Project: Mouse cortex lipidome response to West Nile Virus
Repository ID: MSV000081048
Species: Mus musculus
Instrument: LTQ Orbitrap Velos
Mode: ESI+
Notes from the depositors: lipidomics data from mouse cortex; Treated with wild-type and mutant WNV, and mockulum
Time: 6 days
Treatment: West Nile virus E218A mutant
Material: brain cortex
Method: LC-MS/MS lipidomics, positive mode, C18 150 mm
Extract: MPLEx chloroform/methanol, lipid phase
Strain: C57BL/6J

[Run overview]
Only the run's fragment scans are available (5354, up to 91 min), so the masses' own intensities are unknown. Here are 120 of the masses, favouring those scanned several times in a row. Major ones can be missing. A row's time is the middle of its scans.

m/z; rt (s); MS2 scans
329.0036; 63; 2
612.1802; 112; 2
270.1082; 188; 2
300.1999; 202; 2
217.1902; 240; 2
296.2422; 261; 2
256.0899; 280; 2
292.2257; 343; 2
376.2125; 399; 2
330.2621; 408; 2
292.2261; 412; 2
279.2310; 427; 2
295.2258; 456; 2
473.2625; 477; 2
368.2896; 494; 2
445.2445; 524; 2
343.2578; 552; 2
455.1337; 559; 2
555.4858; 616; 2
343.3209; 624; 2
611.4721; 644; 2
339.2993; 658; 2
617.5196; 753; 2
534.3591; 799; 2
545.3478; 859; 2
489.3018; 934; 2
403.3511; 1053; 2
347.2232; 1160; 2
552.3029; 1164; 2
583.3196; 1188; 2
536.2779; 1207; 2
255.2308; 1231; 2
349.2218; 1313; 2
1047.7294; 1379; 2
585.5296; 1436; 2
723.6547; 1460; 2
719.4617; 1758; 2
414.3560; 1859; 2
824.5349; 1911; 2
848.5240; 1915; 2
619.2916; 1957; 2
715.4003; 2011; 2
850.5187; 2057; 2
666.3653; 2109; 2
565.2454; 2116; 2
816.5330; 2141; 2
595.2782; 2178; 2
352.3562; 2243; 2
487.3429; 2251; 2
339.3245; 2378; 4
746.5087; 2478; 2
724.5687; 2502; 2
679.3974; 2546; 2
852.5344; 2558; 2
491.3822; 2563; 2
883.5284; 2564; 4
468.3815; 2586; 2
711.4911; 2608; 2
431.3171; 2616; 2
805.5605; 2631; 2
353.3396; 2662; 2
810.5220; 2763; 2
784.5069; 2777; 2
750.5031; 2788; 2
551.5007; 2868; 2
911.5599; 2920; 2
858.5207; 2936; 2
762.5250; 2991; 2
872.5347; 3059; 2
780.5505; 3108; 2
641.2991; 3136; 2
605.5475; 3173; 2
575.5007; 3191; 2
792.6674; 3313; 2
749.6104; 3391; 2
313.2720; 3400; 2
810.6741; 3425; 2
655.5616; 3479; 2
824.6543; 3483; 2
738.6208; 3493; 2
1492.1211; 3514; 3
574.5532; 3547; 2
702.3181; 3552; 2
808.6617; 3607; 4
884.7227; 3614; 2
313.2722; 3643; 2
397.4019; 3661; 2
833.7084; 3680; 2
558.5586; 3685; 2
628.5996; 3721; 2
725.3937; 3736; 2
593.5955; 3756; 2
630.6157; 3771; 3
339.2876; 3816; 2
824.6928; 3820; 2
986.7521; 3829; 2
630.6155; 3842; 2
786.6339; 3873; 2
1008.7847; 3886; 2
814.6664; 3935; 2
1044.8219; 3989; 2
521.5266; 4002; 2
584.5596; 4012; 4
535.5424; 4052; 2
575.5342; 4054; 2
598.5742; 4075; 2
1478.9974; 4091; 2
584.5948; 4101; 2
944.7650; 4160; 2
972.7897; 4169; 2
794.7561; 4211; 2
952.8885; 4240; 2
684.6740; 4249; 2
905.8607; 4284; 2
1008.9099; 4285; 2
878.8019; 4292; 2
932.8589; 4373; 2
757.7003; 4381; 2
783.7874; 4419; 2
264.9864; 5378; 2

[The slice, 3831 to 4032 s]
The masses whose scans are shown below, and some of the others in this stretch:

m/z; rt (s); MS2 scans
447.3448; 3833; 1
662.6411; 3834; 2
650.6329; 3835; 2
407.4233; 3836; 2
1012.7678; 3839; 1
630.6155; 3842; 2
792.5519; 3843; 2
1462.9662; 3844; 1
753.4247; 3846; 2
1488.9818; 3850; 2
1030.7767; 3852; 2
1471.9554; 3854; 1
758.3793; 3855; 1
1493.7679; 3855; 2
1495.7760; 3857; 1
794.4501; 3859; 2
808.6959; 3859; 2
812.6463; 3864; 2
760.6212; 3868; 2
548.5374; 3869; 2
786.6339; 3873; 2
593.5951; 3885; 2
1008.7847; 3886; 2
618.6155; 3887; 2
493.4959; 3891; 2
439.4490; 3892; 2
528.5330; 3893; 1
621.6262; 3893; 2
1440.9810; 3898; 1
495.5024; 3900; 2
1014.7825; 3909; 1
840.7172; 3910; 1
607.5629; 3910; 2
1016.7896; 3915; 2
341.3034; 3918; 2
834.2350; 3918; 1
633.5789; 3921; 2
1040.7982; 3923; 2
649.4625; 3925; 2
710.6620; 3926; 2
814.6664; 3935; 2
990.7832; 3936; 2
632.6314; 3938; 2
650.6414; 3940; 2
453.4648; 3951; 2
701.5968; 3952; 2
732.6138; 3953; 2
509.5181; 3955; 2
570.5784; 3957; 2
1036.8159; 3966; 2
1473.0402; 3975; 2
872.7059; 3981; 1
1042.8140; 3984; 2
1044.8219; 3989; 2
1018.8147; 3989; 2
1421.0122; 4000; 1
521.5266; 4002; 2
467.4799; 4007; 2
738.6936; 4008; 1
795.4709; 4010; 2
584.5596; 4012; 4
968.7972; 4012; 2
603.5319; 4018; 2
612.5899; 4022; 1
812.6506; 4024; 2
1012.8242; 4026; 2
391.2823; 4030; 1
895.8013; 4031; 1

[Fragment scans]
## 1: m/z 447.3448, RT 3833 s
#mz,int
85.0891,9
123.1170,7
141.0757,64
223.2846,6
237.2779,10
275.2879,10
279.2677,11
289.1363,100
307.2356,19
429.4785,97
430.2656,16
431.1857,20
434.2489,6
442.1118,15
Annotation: Best ion formula, uncertain: C28H47O4+. A better scan would help confirm this. Some main peaks are unassigned, so the spectrum may be mixed.

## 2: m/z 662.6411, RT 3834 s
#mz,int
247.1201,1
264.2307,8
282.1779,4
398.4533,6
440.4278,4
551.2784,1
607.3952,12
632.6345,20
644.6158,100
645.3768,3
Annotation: The ion is C43H84NO3+. A better scan would help confirm this.

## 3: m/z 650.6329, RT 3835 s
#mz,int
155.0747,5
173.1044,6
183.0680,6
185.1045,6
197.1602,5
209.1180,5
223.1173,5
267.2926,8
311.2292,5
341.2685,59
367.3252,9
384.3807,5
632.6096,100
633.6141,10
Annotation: Best ion formula, uncertain: C42H82NO3+. The selected precursor is its M+2 isotope peak.

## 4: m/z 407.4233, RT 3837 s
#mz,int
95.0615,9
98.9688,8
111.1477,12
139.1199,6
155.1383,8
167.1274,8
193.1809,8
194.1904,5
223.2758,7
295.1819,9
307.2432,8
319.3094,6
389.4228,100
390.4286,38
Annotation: The ion is C28H55O+. A better scan would help confirm this. Some main peaks are unassigned, so the spectrum may be mixed.

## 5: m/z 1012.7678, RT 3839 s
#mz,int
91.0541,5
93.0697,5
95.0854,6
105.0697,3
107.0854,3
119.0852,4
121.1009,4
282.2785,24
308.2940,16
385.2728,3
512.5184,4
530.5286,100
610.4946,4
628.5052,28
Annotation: Fragments with one fitting formula: 95.0854 C7H11+, 93.0697 C7H9+.

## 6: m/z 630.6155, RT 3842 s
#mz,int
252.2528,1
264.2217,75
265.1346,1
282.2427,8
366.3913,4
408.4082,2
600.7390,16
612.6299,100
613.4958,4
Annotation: The ion is C42H80NO2+. A better scan would help confirm this. Some main peaks are unassigned, so the spectrum may be mixed.

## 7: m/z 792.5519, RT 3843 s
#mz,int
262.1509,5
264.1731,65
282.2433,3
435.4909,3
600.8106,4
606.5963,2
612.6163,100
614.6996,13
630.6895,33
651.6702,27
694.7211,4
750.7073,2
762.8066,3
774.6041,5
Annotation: The ion is C45H79NO8P+. A better scan would help confirm this. Some main peaks are unassigned, so the spectrum may be mixed.

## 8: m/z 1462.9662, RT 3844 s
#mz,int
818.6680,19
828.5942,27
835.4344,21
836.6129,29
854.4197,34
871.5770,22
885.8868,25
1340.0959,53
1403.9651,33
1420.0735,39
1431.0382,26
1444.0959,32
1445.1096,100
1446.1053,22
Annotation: Best ion formula, uncertain: C81H142NO17P2+. Some main peaks are unassigned, so the spectrum may be mixed.

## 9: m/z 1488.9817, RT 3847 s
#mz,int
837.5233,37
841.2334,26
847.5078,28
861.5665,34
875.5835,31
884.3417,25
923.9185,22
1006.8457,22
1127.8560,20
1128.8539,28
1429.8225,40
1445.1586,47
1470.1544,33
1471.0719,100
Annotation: Best ion formula, uncertain: C83H144NO17P2+. Some main peaks are unassigned, so the spectrum may be mixed.

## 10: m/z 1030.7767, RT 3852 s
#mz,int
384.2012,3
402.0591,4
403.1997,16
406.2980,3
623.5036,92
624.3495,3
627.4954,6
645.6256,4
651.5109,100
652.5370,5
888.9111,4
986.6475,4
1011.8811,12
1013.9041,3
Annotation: Best ion formula, uncertain: C61H109NO9P+.
Fragment ions:
- m/z 651.5109 C39H72O5P+
- m/z 623.5036 C41H67O4+
- m/z 403.1997 C22H29NO6+•
Chance of each structure for C61H108NO9P [M+H]+:
- CCC=CCC=CCC=CCC=CCC=CCCCCCCCC(=O)OCC(COP(=O)(O)OCCNC(=O)CCCCCCCCCCCCCCCCC)OC(=O)CCCCCCCC=CCCCC 0.04
- CCC=CCC=CCC=CCC=CCC=CCC=CCCCCCCCCCCC(=O)OCC(COP(=O)(O)OCCNC(=O)CCCCCCCCCCCCCCCCC)OC(=O)CCCCCCC 0.04
- CCC=CCC=CCC=CCC=CCC=CCC=CCCCCCCCCCCCCC(=O)OCC(COP(=O)(O)OCCNC(=O)CCCCCCCCCCCCCCCCC)OC(=O)CCCCC 0.03
- CCC=CCC=CCC=CCC=CCC=CCC=CCCCCCCCCCCCCCCC(=O)OCC(COP(=O)(O)OCCNC(=O)CCCCCCCCCCCCCCCCC)OC(=O)CCC 0.03
- CCC=CCC=CCC=CCC=CCC=CCC=CCCCCCCCCCCC(=O)OC(COC(=O)CCCCCCC)COP(=O)(O)OCCNC(=O)CCCCCCCCCCCCCCCCC 0.03
- something else 0.83

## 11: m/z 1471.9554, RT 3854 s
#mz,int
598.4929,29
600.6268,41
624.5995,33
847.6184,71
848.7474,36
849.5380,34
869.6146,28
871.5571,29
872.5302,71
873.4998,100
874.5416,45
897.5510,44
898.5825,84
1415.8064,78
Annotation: Best ion formula, uncertain: C81H142NaO17P2+. A better scan would help confirm this. Some main peaks are unassigned, so the spectrum may be mixed.

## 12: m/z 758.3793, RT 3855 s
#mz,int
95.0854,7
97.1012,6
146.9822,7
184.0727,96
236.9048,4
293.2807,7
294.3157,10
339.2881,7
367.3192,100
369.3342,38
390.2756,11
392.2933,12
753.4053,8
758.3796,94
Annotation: Fragments with one fitting formula: 97.1012 C7H13+, 95.0854 C7H11+.

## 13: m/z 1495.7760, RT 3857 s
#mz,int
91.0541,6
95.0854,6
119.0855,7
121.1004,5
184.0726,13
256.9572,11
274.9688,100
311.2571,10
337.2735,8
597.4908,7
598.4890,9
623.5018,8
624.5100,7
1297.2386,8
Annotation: Fragments with one fitting formula: 121.1004 C9H13+, 119.0855 C9H11+, 95.0854 C7H11+, 91.0541 C7H7+.

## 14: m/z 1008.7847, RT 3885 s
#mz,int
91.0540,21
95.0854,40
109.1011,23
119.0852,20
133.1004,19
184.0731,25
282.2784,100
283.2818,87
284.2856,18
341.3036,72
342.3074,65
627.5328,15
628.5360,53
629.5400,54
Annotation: Fragments with one fitting formula: 133.1004 C10H13+, 119.0852 C9H11+, 109.1011 C8H13+, 95.0854 C7H11+, 91.0540 C7H7+. Commonly read as 91.0540 (benzyl or tropylium), though other structures fit.

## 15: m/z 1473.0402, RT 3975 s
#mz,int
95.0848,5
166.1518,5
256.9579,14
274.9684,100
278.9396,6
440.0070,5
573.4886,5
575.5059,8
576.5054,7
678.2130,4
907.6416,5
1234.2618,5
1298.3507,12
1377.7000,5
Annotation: Best ion formula, uncertain: C81H152NO17P2+. This ion alone may not settle the call.
Fragment ions:
- m/z 95.0848 C7H11+

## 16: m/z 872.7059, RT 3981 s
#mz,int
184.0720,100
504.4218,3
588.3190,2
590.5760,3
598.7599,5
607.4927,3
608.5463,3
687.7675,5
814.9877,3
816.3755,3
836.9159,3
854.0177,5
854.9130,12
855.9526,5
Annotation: Lipid: PC 42:1 (C50H98NO8P, [M+H]+).
Fragment ions:
- m/z 184.0720 C5H15NO4P+

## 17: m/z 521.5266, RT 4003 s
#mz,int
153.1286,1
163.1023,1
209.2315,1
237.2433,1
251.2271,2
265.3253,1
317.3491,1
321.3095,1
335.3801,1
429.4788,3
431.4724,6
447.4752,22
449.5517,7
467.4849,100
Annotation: Likely inorganic or metal-containing ion. A better scan would help confirm this.

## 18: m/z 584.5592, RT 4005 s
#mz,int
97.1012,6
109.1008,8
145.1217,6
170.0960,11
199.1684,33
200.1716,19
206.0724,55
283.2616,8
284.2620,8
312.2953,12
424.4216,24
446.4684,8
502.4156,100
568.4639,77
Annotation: Best ion formula, uncertain: C36H74NO4+. Some main peaks are unassigned, so the spectrum may be mixed.

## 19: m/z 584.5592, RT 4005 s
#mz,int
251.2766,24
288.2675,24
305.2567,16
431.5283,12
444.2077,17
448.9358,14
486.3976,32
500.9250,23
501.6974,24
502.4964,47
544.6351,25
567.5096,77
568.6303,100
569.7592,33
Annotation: Best ion formula, uncertain: C36H74NO4+.

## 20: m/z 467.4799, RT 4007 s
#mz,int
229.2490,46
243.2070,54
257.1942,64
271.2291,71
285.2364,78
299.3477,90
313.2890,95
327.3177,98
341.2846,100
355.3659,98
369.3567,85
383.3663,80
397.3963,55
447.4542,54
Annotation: Best ion formula, uncertain: C31H63O2+. A better scan would help confirm this. Some main peaks are unassigned, so the spectrum may be mixed.

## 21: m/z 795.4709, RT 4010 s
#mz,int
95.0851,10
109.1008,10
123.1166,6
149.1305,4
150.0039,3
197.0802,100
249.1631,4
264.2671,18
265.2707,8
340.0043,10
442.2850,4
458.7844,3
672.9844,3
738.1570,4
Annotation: Fragments with one fitting formula: 123.1166 C9H15+, 109.1008 C8H13+, 95.0851 C7H11+.

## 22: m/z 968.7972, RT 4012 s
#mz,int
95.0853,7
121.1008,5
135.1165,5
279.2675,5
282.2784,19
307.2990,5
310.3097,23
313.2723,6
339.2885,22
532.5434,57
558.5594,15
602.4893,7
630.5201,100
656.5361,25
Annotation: Best ion formula, uncertain: C57H111NO8P+.
Fragment ions:
- m/z 656.5361 C38H75NO5P+
- m/z 630.5201 C36H73NO5P+
- m/z 602.4893 C34H69NO5P+
- m/z 558.5594 C38H72NO+
- m/z 339.2885 C21H39O3+
- m/z 313.2723 C19H37O3+
- m/z 310.3097 C20H40NO+
- m/z 307.2990 C21H39O+
- m/z 282.2784 C18H36NO+
- m/z 279.2675 C19H35O+
- m/z 135.1165 C10H15+
- m/z 121.1008 C9H13+
- m/z 95.0853 C7H11+

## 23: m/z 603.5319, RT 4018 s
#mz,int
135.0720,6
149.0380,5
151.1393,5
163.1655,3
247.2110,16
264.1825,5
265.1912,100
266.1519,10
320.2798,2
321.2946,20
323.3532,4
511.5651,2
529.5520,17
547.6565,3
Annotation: The ion is C39H71O4+. A better scan would help confirm this.

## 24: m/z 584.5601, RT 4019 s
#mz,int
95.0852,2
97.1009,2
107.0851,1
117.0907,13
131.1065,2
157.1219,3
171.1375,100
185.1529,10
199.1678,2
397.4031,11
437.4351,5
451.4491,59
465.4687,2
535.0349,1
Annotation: Tentatively FAHFA 36:0, CCCCCCCCCCCCCCCCCC(=O)OC(CCCCCCCCC)CCCCCCCC(=O)O or a related isomer (C36H70O4, [M+NH4]+). A better scan would help confirm this.
Fragment ions:
- m/z 451.4491 C30H59O2+ (loss of C6H15NO2)
- m/z 437.4351 C29H57O2+ (loss of C7H17NO2)
- m/z 397.4031 C26H53O2+ (loss of C10H21NO2)
- m/z 185.1529 C11H21O2+
- m/z 171.1375 C10H19O2+
- m/z 117.0907 C6H13O2+

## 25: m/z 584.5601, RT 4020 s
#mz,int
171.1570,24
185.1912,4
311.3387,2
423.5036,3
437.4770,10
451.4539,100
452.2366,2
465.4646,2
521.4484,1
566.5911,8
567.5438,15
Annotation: Best ion formula, uncertain: C36H74NO4+. A better scan would help confirm this.

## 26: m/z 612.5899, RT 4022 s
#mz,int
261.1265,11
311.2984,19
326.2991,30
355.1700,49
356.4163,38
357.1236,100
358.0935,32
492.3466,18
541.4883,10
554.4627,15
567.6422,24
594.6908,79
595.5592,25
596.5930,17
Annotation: The ion is C38H78NO4+. Some main peaks are unassigned, so the spectrum may be mixed.

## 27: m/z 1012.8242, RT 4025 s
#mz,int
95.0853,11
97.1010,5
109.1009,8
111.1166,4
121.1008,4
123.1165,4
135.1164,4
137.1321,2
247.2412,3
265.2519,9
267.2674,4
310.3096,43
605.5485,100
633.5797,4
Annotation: C59H115NO9P+; most likely C59H114NO9P as [M+H]+. No structure assigned. Class: Glycerophospholipids.
Fragment ions:
- m/z 633.5797 C41H77O4+
- m/z 605.5485 C39H73O4+
- m/z 310.3096 C20H40NO+
- m/z 265.2519 C18H33O+
- m/z 135.1164 C10H15+
- m/z 123.1165 C9H15+
- m/z 111.1166 C8H15+
- m/z 109.1009 C8H13+
- m/z 97.1010 C7H13+
- m/z 95.0853 C7H11+
Chance of each structure for C59H114NO9P [M+H]+:
- CCCCCCCCC=CCCCCCCCC(=O)OC(COC(=O)CCCCCCCCCCCCCCCCC)COP(=O)(O)OCCNC(=O)CCCCCCCCCCCCCCCCC 0.45
- CCCCCCCCC=CCCCCCCCCCCCCCCCC(=O)OC(COC(=O)CCCCCCCCC)COP(=O)(O)OCCNC(=O)CCCCCCCCCCCCCCCCC 0.03
- something else 0.52

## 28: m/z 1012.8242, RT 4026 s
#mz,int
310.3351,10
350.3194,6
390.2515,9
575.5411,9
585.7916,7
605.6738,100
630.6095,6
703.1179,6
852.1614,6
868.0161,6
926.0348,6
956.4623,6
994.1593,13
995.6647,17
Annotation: The ion is C59H115NO9P+. A better scan would help confirm this.

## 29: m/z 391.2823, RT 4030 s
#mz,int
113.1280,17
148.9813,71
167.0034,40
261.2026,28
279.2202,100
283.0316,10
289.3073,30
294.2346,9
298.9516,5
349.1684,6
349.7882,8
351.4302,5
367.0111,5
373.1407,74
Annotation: Best ion formula, uncertain: C24H39O4+. A better scan would help confirm this. Some main peaks are unassigned, so the spectrum may be mixed.

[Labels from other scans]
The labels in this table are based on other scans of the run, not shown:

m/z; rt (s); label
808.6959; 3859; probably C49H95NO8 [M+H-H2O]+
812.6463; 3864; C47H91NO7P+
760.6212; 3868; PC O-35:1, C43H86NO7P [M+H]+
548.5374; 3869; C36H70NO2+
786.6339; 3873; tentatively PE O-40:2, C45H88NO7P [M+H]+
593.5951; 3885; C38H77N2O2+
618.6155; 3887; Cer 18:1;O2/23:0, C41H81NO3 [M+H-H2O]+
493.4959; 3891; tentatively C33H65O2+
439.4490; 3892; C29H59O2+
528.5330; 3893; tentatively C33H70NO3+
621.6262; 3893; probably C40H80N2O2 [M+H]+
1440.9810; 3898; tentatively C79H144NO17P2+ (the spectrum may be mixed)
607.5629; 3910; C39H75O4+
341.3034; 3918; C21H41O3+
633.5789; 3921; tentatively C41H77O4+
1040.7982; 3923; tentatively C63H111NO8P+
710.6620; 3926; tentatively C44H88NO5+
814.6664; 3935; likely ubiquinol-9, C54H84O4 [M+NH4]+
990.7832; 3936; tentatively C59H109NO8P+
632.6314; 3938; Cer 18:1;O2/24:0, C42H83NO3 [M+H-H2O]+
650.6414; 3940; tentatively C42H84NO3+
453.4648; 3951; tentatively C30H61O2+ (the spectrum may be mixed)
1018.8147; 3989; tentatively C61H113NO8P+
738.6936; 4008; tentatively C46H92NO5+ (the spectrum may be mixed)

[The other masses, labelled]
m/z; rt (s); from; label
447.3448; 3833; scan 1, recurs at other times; tentatively C28H47O4+ (the spectrum may be mixed) (perhaps background, or a peak's tail)
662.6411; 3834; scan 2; probably C43H84NO3+
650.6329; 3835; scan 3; perhaps an isotope peak of C42H82NO3+
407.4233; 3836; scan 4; probably C28H55O+ (the spectrum may be mixed)
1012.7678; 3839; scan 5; not assigned
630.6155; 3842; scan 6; probably C42H80NO2+ (the spectrum may be mixed)
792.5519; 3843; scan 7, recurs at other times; probably C45H79NO8P+ (the spectrum may be mixed) (perhaps background, or a peak's tail)
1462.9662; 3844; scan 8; tentatively C81H142NO17P2+ (the spectrum may be mixed)
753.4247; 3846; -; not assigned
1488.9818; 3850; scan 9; tentatively C83H144NO17P2+ (the spectrum may be mixed)
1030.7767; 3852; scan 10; tentatively C61H109NO9P+
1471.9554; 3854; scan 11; tentatively C81H142NaO17P2+ (the spectrum may be mixed)
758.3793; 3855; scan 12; not assigned
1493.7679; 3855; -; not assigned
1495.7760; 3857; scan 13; not assigned
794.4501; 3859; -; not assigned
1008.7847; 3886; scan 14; not assigned
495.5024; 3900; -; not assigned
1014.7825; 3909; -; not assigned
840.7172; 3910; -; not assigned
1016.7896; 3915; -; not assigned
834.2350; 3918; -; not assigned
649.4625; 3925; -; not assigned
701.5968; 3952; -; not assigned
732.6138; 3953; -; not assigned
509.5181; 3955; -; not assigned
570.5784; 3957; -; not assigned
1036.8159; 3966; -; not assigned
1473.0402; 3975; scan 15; tentatively C81H152NO17P2+
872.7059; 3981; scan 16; PC 42:1, C50H98NO8P [M+H]+
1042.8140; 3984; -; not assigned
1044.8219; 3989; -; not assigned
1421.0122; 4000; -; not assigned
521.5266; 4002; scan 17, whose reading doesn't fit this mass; not assigned
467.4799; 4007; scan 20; tentatively C31H63O2+ (the spectrum may be mixed)
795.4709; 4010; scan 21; not assigned
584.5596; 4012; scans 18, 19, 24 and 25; tentatively FAHFA 36:0 or an isomer, C36H70O4 [M+NH4]+
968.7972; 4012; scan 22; tentatively C57H111NO8P+
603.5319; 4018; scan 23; probably C39H71O4+
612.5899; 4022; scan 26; probably C38H78NO4+ (the spectrum may be mixed)
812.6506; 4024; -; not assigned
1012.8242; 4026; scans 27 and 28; probably C59H114NO9P [M+H]+
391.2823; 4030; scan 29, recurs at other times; tentatively C24H39O4+ (the spectrum may be mixed) (perhaps background, or a peak's tail)
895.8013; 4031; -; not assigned